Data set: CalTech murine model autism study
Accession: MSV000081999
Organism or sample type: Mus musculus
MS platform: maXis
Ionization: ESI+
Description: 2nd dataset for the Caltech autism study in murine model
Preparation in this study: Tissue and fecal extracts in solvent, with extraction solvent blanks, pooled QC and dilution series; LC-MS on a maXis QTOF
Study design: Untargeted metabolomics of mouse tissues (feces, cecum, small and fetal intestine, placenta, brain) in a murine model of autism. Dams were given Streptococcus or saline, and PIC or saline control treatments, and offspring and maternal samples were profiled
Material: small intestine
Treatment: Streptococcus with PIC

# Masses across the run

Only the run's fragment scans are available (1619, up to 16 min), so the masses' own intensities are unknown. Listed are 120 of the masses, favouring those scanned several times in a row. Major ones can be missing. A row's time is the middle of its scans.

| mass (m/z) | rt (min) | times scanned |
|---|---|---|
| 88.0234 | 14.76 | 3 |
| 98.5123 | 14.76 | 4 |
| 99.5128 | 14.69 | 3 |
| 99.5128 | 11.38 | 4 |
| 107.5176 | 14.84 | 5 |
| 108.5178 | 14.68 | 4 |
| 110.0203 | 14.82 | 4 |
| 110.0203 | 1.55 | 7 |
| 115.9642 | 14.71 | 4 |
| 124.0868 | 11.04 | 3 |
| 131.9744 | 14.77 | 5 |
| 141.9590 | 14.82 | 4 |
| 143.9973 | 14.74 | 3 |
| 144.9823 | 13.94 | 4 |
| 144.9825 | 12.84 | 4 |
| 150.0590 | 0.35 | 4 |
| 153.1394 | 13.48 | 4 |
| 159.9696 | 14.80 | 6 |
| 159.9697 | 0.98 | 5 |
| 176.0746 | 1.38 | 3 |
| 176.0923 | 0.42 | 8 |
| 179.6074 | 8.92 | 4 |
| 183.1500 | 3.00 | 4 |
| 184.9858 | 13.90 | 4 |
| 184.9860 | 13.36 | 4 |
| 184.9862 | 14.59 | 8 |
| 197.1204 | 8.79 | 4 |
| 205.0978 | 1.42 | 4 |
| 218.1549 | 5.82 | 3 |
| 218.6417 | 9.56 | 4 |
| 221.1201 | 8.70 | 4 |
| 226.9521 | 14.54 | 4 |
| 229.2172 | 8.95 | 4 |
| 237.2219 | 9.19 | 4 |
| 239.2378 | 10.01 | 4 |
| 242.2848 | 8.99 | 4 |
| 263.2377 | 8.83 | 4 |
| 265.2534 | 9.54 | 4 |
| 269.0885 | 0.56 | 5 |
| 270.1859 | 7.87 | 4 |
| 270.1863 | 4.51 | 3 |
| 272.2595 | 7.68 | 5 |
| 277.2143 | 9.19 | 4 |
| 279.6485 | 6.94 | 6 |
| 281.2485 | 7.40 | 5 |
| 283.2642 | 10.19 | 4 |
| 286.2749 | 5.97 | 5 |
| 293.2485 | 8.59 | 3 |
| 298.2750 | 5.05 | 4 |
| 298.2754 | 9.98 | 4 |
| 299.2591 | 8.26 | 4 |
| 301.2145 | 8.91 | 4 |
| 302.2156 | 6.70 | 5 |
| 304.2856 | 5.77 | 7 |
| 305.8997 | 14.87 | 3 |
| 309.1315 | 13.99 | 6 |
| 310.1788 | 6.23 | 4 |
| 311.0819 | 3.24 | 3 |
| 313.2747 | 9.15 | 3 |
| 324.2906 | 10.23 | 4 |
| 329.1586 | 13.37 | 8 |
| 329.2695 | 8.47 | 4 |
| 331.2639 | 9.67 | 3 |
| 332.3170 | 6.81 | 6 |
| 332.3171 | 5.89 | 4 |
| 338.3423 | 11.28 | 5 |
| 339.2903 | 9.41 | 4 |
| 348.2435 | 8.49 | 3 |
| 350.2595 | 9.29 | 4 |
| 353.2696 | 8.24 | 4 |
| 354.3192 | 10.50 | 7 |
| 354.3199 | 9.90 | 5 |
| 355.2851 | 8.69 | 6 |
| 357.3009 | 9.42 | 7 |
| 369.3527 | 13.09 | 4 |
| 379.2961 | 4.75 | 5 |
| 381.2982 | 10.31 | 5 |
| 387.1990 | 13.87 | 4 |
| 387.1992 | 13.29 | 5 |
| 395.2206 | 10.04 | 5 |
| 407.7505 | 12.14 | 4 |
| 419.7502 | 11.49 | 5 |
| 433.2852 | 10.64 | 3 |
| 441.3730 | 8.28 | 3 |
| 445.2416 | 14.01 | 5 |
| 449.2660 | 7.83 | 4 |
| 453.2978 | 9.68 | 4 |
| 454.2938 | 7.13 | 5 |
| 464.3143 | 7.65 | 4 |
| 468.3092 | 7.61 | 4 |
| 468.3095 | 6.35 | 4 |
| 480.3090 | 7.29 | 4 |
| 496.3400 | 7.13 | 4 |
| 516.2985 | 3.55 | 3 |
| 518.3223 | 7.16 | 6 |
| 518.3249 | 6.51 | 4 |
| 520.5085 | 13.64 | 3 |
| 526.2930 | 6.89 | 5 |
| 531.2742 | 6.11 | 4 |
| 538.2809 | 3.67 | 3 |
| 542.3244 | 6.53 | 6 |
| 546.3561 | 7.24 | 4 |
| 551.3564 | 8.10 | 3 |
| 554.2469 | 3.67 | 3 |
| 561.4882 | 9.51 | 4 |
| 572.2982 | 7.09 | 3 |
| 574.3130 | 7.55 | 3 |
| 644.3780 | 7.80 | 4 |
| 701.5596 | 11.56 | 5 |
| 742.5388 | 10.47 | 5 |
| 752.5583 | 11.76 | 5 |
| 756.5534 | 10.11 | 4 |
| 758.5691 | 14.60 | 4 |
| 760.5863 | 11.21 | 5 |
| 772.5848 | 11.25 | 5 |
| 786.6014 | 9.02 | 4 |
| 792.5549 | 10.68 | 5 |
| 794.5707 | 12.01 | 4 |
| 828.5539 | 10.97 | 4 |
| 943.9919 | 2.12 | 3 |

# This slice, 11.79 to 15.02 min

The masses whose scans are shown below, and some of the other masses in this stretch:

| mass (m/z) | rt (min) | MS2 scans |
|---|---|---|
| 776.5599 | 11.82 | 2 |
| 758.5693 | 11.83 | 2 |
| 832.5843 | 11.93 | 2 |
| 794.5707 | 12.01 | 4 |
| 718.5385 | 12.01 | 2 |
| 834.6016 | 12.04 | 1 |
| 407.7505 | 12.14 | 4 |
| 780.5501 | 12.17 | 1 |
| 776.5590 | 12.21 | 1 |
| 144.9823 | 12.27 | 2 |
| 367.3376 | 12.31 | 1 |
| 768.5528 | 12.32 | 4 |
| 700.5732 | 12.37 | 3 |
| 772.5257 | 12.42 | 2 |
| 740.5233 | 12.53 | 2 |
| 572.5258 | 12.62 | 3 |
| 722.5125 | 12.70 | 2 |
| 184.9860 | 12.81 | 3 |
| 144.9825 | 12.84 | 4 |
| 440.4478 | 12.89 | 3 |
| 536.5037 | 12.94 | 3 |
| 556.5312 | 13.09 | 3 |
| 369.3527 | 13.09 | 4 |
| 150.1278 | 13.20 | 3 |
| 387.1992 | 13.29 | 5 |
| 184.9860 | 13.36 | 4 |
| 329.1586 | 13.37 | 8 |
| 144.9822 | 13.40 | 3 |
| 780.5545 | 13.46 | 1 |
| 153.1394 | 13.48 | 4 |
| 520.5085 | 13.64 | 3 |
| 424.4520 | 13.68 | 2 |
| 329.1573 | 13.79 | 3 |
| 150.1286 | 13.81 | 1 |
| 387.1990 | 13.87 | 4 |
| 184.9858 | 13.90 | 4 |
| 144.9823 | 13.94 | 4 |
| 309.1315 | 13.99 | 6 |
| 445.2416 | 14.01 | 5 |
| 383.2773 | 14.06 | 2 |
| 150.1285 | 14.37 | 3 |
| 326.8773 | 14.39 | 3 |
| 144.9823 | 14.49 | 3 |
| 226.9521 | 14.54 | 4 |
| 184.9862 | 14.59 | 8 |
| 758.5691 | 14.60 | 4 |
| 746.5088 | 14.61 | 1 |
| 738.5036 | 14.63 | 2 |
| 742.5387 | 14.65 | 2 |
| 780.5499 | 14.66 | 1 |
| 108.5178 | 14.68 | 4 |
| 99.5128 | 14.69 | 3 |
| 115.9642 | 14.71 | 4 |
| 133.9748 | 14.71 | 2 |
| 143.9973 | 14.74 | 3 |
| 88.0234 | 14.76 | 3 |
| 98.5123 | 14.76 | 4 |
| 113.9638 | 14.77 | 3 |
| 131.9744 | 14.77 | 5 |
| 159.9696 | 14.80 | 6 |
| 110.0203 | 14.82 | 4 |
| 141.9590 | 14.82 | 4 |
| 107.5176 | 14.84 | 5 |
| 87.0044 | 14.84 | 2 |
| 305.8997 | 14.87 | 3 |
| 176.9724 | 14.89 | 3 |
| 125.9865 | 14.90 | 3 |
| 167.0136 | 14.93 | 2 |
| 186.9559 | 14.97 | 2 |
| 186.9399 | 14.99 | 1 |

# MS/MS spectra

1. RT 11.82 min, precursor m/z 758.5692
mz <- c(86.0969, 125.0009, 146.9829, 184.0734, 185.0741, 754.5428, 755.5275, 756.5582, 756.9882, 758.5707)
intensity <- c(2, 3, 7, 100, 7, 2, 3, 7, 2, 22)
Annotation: Tentatively the lipid PC 34:2 (C42H80NO8P, [M+H]+).
Fragment ions: 184.0734 C5H15NO4P+ | 758.5707 C42H81NO8P+ (precursor)

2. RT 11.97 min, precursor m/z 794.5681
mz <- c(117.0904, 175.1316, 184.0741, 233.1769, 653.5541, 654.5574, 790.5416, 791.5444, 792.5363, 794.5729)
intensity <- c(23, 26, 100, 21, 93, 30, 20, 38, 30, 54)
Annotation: Ion formula probably C45H81NO8P+.
Fragment ions: 117.0904 C6H13O2+ | 184.0741 C5H15NO4P+ | 233.1769 C15H23NO+• | 653.5541 C43H73O4+ | 794.5729 C45H81NO8P+ (precursor)

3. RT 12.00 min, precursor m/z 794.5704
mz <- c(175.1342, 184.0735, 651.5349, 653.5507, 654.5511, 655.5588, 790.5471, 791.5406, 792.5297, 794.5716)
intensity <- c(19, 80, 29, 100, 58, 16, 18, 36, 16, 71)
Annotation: Composition C45H81NO8P+; not identified further.
Fragment ions: 175.1342 C9H19O3+ | 184.0735 C5H15NO4P+ | 653.5507 C43H73O4+ | 794.5716 C45H81NO8P+ (precursor)

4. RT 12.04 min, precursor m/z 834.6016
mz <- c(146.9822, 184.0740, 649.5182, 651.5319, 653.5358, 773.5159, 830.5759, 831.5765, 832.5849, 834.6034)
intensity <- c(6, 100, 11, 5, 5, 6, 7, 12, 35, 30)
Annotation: C48H85NO8P+; most likely C48H84NO8P as [M+H]+. No structure assigned. This scan alone may not settle the call.
Fragment ions: 184.0740 C5H15NO4P+ | 651.5319 C36H76O7P+ | 834.6034 C48H85NO8P+ (precursor)

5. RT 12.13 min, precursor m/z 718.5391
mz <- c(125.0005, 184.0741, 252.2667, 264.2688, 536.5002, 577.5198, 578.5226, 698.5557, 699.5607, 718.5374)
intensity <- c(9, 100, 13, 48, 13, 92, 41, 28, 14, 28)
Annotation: Composition C39H77NO8P+; not identified further. Class: Glycerophospholipids.
Fragment ions: 125.0005 C2H6O4P+ | 184.0741 C5H15NO4P+ | 264.2688 C18H34N+ | 577.5198 C37H69O4+ | 718.5374 C39H77NO8P+ (precursor)

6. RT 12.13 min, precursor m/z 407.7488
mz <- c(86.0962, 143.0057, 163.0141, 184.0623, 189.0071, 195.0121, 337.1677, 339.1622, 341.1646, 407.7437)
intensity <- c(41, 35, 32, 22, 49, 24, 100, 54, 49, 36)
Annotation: Small ions: 86.0962 C5H12N+. Commonly read as 86.0962 (leucine or isoleucine immonium), though other structures fit.

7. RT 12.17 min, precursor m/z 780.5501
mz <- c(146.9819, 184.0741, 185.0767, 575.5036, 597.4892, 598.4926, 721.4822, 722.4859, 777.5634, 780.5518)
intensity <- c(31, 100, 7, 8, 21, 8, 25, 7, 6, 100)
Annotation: Ion formula probably C42H80NNaO8P+.
Fragment ions: 146.9819 C2H5NaO4P+ | 721.4822 C39H71NaO8P+ (loss of C3H9N) | 780.5518 C42H80NNaO8P+ (precursor)

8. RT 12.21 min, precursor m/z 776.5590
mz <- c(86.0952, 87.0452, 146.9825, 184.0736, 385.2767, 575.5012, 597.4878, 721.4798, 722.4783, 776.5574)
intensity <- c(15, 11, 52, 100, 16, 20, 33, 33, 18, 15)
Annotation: C45H79NO7P+; most likely C45H78NO7P as [M+H]+. No structure assigned. This scan alone may not settle the call.
Fragment ions: 87.0452 C4H7O2+ | 184.0736 C5H15NO4P+ | 776.5574 C45H79NO7P+ (precursor)

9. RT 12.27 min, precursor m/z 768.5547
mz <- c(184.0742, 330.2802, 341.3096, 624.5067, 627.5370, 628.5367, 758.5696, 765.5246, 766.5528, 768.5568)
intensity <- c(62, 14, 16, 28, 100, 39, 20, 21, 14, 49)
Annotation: Composition C43H79NO8P+; not identified further. Class: Glycerophospholipids.
Fragment ions: 184.0742 C5H15NO4P+ | 330.2802 C22H36NO+ | 341.3096 C24H39N+• | 627.5370 C41H71O4+

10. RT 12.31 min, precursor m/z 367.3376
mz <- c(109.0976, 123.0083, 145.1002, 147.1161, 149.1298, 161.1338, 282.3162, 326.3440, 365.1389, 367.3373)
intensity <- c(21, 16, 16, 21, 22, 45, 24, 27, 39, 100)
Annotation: Ion formula probably C27H43+. This scan alone may not settle the call. Much of the strong signal is not assigned to this ion.

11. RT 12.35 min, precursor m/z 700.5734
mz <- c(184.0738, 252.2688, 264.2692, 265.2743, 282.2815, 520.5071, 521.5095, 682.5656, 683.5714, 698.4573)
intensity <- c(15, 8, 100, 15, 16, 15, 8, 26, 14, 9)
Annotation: [M+H]+ of HexCer 18:1;O2/16:0, C40H77NO8 (rule-based lipid annotation).
Fragment ions: 252.2688 C17H34N+ | 264.2692 C18H34N+ | 520.5071 C34H66NO2+ | 521.5095 C38H65+ | 682.5656 C40H76NO7+ (loss of H2O)

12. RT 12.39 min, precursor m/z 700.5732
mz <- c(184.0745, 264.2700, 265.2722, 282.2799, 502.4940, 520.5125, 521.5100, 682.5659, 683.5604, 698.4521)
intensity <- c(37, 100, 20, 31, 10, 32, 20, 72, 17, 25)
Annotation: [M+H]+ of HexCer 18:1;O2/16:0, C40H77NO8 (rule-based lipid annotation).
Fragment ions: 264.2700 C18H34N+ | 282.2799 C18H36NO+ | 520.5125 C34H66NO2+ | 521.5100 C38H65+ | 682.5659 C40H76NO7+ (loss of H2O)

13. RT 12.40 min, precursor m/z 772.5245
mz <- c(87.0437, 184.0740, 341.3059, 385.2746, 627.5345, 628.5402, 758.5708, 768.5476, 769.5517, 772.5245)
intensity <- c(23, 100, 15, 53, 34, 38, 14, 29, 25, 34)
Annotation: Ion formula probably C45H75NO7P+. This scan alone may not settle the call.
Fragment ions: 87.0437 C4H7O2+ | 184.0740 C5H15NO4P+ | 341.3059 C21H41O3+ | 385.2746 C25H37O3+ | 627.5345 C41H71O4+ | 772.5245 C45H75NO7P+ (precursor)

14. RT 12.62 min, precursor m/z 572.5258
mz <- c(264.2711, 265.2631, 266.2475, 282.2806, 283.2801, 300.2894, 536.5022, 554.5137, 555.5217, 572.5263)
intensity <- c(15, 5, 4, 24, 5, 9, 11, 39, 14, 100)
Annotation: C34H70NO5+; most likely C34H69NO5 as [M+H]+. No structure assigned.
Fragment ions: 266.2475 C17H32NO+ | 282.2806 C18H36NO+ | 300.2894 C18H38NO2+ | 536.5022 C34H66NO3+ (loss of 2 H2O) | 554.5137 C34H68NO4+ (loss of H2O) | 572.5263 C34H70NO5+ (precursor)

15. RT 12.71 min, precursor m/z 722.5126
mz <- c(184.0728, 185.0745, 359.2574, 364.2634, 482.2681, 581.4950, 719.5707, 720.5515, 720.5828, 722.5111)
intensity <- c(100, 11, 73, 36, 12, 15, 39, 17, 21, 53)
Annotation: Composition C41H73NO7P+; not identified further.
Fragment ions: 184.0728 C5H15NO4P+ | 359.2574 C23H35O3+ | 482.2681 C25H41NO6P+ | 581.4950 C39H65O3+ | 722.5111 C41H73NO7P+ (precursor)

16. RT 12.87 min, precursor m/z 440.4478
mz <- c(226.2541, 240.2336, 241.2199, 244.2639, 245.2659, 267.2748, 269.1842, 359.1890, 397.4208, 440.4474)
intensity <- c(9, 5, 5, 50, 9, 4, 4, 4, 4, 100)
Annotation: Ion formula probably C28H58NO2+.
Fragment ions: 226.2541 C15H32N+ | 240.2336 C15H30NO+ | 244.2639 C15H34NO+ | 440.4474 C28H58NO2+ (precursor)

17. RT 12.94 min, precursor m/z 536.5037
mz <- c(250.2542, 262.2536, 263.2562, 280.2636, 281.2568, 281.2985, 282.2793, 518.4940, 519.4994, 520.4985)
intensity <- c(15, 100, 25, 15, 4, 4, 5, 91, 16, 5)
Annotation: C34H66NO3+; most likely C34H65NO3 as [M+H]+. No structure assigned.
Fragment ions: 250.2542 C17H32N+ | 262.2536 C18H32N+ | 280.2636 C18H34NO+ | 282.2793 C18H36NO+ | 518.4940 C34H64NO2+ (loss of H2O)

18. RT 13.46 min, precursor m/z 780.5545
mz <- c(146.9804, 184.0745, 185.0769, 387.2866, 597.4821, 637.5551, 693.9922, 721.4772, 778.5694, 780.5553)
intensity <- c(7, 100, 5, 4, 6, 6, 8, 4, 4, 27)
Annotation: C44H79NO8P+; most likely C44H78NO8P as [M+H]+. No structure assigned.
Fragment ions: 184.0745 C5H15NO4P+ | 637.5551 C43H73O3+ | 780.5553 C44H79NO8P+ (precursor)

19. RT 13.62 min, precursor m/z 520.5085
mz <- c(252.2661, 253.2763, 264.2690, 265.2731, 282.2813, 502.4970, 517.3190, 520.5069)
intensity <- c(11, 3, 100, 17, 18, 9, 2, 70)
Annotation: Composition C34H66NO2+; not identified further.
Fragment ions: 264.2690 C18H34N+ | 502.4970 C34H64NO+ (loss of H2O) | 520.5069 C34H66NO2+ (precursor)

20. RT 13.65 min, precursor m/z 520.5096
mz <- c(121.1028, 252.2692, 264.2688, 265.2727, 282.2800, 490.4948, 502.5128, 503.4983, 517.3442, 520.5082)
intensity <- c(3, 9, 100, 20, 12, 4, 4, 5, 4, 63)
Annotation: Cer 18:1;O2/16:0, C34H67NO3, [M+H-H2O]+; ceramide by its class-specific fragments.
Fragment ions: 252.2692 C17H34N+ | 264.2688 C18H34N+ | 282.2800 C18H36NO+ | 520.5082 C34H66NO2+ (precursor)

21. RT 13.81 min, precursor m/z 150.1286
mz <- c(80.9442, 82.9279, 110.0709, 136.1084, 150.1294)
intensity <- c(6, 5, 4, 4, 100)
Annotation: Ion formula probably C10H16N+. This scan alone may not settle the call.

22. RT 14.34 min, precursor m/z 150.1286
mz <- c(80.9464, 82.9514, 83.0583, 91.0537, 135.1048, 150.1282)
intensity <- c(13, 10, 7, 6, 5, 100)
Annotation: Ion formula probably C10H16N+. This scan alone may not settle the call.

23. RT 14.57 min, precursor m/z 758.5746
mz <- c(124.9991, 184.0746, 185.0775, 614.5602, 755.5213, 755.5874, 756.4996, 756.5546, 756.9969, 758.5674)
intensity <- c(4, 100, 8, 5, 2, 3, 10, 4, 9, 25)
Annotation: Lipid: PC 34:2 (C42H80NO8P, [M+H]+).
Fragment ions: 184.0746 C5H15NO4P+ | 758.5674 C42H81NO8P+ (precursor)

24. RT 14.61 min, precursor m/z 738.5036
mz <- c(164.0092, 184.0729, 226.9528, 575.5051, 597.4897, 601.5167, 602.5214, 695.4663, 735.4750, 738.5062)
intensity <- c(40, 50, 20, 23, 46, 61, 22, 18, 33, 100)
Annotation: Composition C39H74NNaO8P+; not identified further. Class: Glycerophospholipids.
Fragment ions: 164.0092 C2H8NNaO4P+ | 601.5167 C37H70NaO4+ | 695.4663 C37H69NaO8P+ (loss of C2H5N) | 738.5062 C39H74NNaO8P+ (precursor)

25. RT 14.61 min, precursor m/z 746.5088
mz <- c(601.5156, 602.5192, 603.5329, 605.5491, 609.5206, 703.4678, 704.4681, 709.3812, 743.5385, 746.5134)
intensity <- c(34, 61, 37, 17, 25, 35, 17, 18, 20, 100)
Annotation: Tentatively the lipid PE O-36:5 (C41H74NO7P, [M+Na]+). This scan alone may not settle the call.
Fragment ions: 601.5156 C37H70NaO4+ | 609.5206 C39H70NaO3+ | 703.4678 C39H69NaO7P+ (loss of C2H5N) | 746.5134 C41H74NNaO7P+ (precursor)

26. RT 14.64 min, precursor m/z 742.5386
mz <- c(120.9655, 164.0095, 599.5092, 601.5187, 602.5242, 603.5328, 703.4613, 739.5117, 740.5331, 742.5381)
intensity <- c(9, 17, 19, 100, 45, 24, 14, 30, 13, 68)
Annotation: Composition C41H77NO8P+; not identified further. This scan alone may not settle the call.

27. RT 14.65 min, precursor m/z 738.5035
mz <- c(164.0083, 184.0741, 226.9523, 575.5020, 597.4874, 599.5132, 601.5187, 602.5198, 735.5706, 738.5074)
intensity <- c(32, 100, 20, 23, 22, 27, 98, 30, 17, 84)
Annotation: Ion formula probably C39H74NNaO8P+.
Fragment ions: 164.0083 C2H8NNaO4P+ | 601.5187 C37H70NaO4+ | 738.5074 C39H74NNaO8P+ (precursor)

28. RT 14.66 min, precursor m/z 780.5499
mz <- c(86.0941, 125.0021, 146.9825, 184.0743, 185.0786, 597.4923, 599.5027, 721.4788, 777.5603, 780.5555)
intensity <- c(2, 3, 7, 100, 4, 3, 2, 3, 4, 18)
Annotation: Comes out with scan 23, and together they fit one molecule, C42H80NO8P, as [M+H]+ there and [M+Na]+ here. The ion is then C42H80NNaO8P+.
Fragment ions: 146.9825 C2H5NaO4P+ | 780.5555 C42H80NNaO8P+ (precursor)

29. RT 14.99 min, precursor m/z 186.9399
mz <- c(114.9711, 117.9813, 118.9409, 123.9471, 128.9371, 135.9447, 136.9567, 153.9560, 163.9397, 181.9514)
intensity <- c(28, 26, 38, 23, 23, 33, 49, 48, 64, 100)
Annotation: Reads as inorganic or metal-containing ion.

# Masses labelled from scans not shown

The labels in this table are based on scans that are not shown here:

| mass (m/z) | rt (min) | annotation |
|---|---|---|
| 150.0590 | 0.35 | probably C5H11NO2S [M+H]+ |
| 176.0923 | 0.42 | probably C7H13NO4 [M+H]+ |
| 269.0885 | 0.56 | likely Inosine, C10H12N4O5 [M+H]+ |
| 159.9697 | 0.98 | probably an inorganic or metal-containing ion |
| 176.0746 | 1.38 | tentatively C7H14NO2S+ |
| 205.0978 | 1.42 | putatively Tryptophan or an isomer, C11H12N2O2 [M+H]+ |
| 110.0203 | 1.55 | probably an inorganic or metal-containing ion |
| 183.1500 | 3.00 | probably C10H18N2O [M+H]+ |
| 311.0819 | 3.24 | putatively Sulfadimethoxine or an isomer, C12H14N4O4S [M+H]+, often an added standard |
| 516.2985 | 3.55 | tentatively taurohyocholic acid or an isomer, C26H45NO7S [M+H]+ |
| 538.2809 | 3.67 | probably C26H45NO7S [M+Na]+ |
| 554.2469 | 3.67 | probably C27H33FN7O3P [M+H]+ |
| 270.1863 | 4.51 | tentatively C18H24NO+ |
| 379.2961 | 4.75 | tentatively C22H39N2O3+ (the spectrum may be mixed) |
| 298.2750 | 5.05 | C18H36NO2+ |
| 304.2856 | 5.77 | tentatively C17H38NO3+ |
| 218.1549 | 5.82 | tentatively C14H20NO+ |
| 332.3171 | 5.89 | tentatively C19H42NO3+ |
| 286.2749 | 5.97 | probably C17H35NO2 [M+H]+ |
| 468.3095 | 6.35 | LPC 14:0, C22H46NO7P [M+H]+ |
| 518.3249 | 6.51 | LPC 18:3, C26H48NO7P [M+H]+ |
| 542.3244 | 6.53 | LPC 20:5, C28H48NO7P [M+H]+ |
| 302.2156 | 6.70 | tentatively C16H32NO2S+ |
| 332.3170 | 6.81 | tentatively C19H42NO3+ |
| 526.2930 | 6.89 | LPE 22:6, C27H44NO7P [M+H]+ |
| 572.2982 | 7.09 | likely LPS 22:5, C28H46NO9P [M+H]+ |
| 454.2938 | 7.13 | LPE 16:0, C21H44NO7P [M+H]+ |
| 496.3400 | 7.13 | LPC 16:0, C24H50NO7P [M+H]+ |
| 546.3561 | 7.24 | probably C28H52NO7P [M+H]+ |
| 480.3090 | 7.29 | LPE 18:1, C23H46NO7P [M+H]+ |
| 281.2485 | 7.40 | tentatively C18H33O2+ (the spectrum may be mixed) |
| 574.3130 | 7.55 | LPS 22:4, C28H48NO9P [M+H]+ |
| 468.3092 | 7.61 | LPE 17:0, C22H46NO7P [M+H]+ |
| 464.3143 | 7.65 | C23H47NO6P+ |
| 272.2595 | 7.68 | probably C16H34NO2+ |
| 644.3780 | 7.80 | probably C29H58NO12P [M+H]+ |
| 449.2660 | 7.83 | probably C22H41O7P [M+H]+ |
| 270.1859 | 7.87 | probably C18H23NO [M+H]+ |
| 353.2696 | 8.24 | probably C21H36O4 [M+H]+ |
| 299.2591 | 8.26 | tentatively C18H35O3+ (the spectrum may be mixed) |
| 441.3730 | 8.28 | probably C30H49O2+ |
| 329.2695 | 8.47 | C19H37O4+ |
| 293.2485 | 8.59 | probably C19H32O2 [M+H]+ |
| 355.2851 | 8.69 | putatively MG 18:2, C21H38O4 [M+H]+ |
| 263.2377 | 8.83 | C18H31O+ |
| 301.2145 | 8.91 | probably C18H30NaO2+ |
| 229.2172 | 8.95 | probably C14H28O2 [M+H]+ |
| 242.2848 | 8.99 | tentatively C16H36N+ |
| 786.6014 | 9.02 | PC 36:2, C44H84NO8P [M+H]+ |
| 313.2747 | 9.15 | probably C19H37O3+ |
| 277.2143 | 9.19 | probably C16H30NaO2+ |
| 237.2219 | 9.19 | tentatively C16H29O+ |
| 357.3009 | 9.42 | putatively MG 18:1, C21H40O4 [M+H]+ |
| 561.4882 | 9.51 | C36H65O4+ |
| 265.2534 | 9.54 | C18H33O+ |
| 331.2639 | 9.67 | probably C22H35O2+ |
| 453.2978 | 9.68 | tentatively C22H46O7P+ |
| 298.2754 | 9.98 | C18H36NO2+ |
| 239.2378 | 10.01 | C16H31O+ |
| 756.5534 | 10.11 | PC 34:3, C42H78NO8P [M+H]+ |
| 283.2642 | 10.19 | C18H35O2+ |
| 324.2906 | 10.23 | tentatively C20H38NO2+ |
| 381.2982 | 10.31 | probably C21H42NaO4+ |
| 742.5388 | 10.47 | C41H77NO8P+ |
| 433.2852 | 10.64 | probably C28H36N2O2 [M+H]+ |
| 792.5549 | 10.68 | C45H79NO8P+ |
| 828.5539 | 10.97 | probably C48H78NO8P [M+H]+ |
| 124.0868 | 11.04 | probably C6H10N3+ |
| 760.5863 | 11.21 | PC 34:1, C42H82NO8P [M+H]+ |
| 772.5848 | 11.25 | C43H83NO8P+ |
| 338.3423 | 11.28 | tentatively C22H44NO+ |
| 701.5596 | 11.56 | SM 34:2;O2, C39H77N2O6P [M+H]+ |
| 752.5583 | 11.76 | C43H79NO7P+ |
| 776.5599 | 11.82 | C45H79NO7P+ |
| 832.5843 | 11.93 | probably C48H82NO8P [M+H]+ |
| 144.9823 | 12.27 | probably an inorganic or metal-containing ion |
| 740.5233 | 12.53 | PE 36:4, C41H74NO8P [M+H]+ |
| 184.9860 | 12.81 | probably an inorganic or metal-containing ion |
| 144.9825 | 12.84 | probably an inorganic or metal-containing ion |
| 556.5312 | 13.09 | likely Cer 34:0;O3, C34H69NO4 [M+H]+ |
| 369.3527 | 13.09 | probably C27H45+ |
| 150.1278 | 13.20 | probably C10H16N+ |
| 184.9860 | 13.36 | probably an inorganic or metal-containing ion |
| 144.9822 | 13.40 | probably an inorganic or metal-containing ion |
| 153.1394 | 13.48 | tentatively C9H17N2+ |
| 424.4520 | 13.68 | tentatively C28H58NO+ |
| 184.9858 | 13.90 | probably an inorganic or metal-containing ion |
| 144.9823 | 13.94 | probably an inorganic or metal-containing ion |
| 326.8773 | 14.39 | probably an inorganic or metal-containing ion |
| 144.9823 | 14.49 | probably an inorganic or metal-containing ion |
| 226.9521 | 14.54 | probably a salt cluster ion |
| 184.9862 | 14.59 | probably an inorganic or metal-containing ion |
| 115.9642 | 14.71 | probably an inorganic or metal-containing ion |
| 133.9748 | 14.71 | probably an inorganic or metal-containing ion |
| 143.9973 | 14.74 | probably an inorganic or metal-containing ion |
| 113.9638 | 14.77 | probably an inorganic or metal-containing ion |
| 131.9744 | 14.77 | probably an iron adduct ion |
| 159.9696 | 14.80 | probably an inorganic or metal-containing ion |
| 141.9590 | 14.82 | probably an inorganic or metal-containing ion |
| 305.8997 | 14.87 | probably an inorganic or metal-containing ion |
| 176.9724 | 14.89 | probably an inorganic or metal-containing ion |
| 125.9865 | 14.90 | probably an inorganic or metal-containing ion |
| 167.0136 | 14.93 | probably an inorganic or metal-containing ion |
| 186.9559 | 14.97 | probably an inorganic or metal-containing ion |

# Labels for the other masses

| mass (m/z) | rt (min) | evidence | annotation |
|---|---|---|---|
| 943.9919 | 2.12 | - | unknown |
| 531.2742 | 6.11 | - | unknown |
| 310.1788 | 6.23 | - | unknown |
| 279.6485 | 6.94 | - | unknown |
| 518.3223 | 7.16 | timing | probably [M+Na]+ of the molecule that gives 496.3400 (LPC 16:0) |
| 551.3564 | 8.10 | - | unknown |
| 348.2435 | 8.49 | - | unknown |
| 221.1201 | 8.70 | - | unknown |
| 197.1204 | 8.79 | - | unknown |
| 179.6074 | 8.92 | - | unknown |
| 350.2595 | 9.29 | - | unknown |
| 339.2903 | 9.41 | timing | probably [M+H-H2O]+ of the molecule that gives 357.3009 (putatively MG 18:1) |
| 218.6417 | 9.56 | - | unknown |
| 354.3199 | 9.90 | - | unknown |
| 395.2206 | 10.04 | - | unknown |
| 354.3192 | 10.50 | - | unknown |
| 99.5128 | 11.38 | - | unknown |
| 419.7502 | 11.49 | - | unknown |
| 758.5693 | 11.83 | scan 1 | tentatively PC 34:2, C42H80NO8P [M+H]+ |
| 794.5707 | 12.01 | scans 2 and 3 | tentatively C45H81NO8P+ |
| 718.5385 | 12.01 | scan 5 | C39H77NO8P+ |
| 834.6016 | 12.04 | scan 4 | probably C48H84NO8P [M+H]+ |
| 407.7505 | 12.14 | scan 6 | unknown |
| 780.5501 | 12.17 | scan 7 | tentatively C42H80NNaO8P+ |
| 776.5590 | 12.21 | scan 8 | probably C45H78NO7P [M+H]+ |
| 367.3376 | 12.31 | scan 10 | tentatively C27H43+ (the spectrum may be mixed) |
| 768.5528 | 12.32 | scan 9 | C43H79NO8P+ |
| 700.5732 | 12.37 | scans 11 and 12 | HexCer 18:1;O2/16:0, C40H77NO8 [M+H]+ |
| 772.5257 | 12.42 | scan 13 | tentatively C45H75NO7P+ |
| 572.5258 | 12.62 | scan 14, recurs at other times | probably C34H69NO5 [M+H]+ (perhaps background, or a peak's tail) |
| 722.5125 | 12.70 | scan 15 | C41H73NO7P+ |
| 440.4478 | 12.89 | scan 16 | tentatively C28H58NO2+ |
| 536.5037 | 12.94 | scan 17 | probably C34H65NO3 [M+H]+ |
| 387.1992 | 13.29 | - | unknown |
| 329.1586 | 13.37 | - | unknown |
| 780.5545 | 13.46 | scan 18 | probably C44H78NO8P [M+H]+ |
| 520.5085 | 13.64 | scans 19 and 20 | Cer 18:1;O2/16:0, C34H67NO3 [M+H-H2O]+ |
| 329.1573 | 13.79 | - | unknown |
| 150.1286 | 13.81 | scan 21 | tentatively C10H16N+ |
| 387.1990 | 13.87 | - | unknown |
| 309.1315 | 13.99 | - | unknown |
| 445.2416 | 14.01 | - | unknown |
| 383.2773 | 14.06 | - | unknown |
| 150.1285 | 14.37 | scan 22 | tentatively C10H16N+ |
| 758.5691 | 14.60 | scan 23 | PC 34:2, C42H80NO8P [M+H]+ |
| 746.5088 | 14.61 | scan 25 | tentatively PE O-36:5, C41H74NO7P [M+Na]+ |
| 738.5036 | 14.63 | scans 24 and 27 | C39H74NNaO8P+ |
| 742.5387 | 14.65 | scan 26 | probably C41H77NO8P+ |
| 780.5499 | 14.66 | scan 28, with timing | probably [M+Na]+ of the molecule that gives 758.5691 (PC 34:2) |
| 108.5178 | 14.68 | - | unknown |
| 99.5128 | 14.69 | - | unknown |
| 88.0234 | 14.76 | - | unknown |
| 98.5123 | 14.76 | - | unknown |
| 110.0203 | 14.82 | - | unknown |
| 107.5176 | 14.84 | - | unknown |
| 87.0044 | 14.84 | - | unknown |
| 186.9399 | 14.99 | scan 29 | probably an inorganic or metal-containing ion |

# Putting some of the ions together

- At 7.13 min, 2 masses probably come from one molecule, LPC 16:0 (C24H50NO7P): 496.3400 [M+H]+ and 518.3223 [M+Na]+.
- At 9.42 min, 2 masses probably come from one molecule, putatively MG 18:1 (C21H40O4): 357.3009 [M+H]+ and 339.2903 [M+H-H2O]+.
- At 14.60 min, 2 masses probably come from one molecule, PC 34:2 (C42H80NO8P): 758.5691 [M+H]+ and 780.5499 [M+Na]+.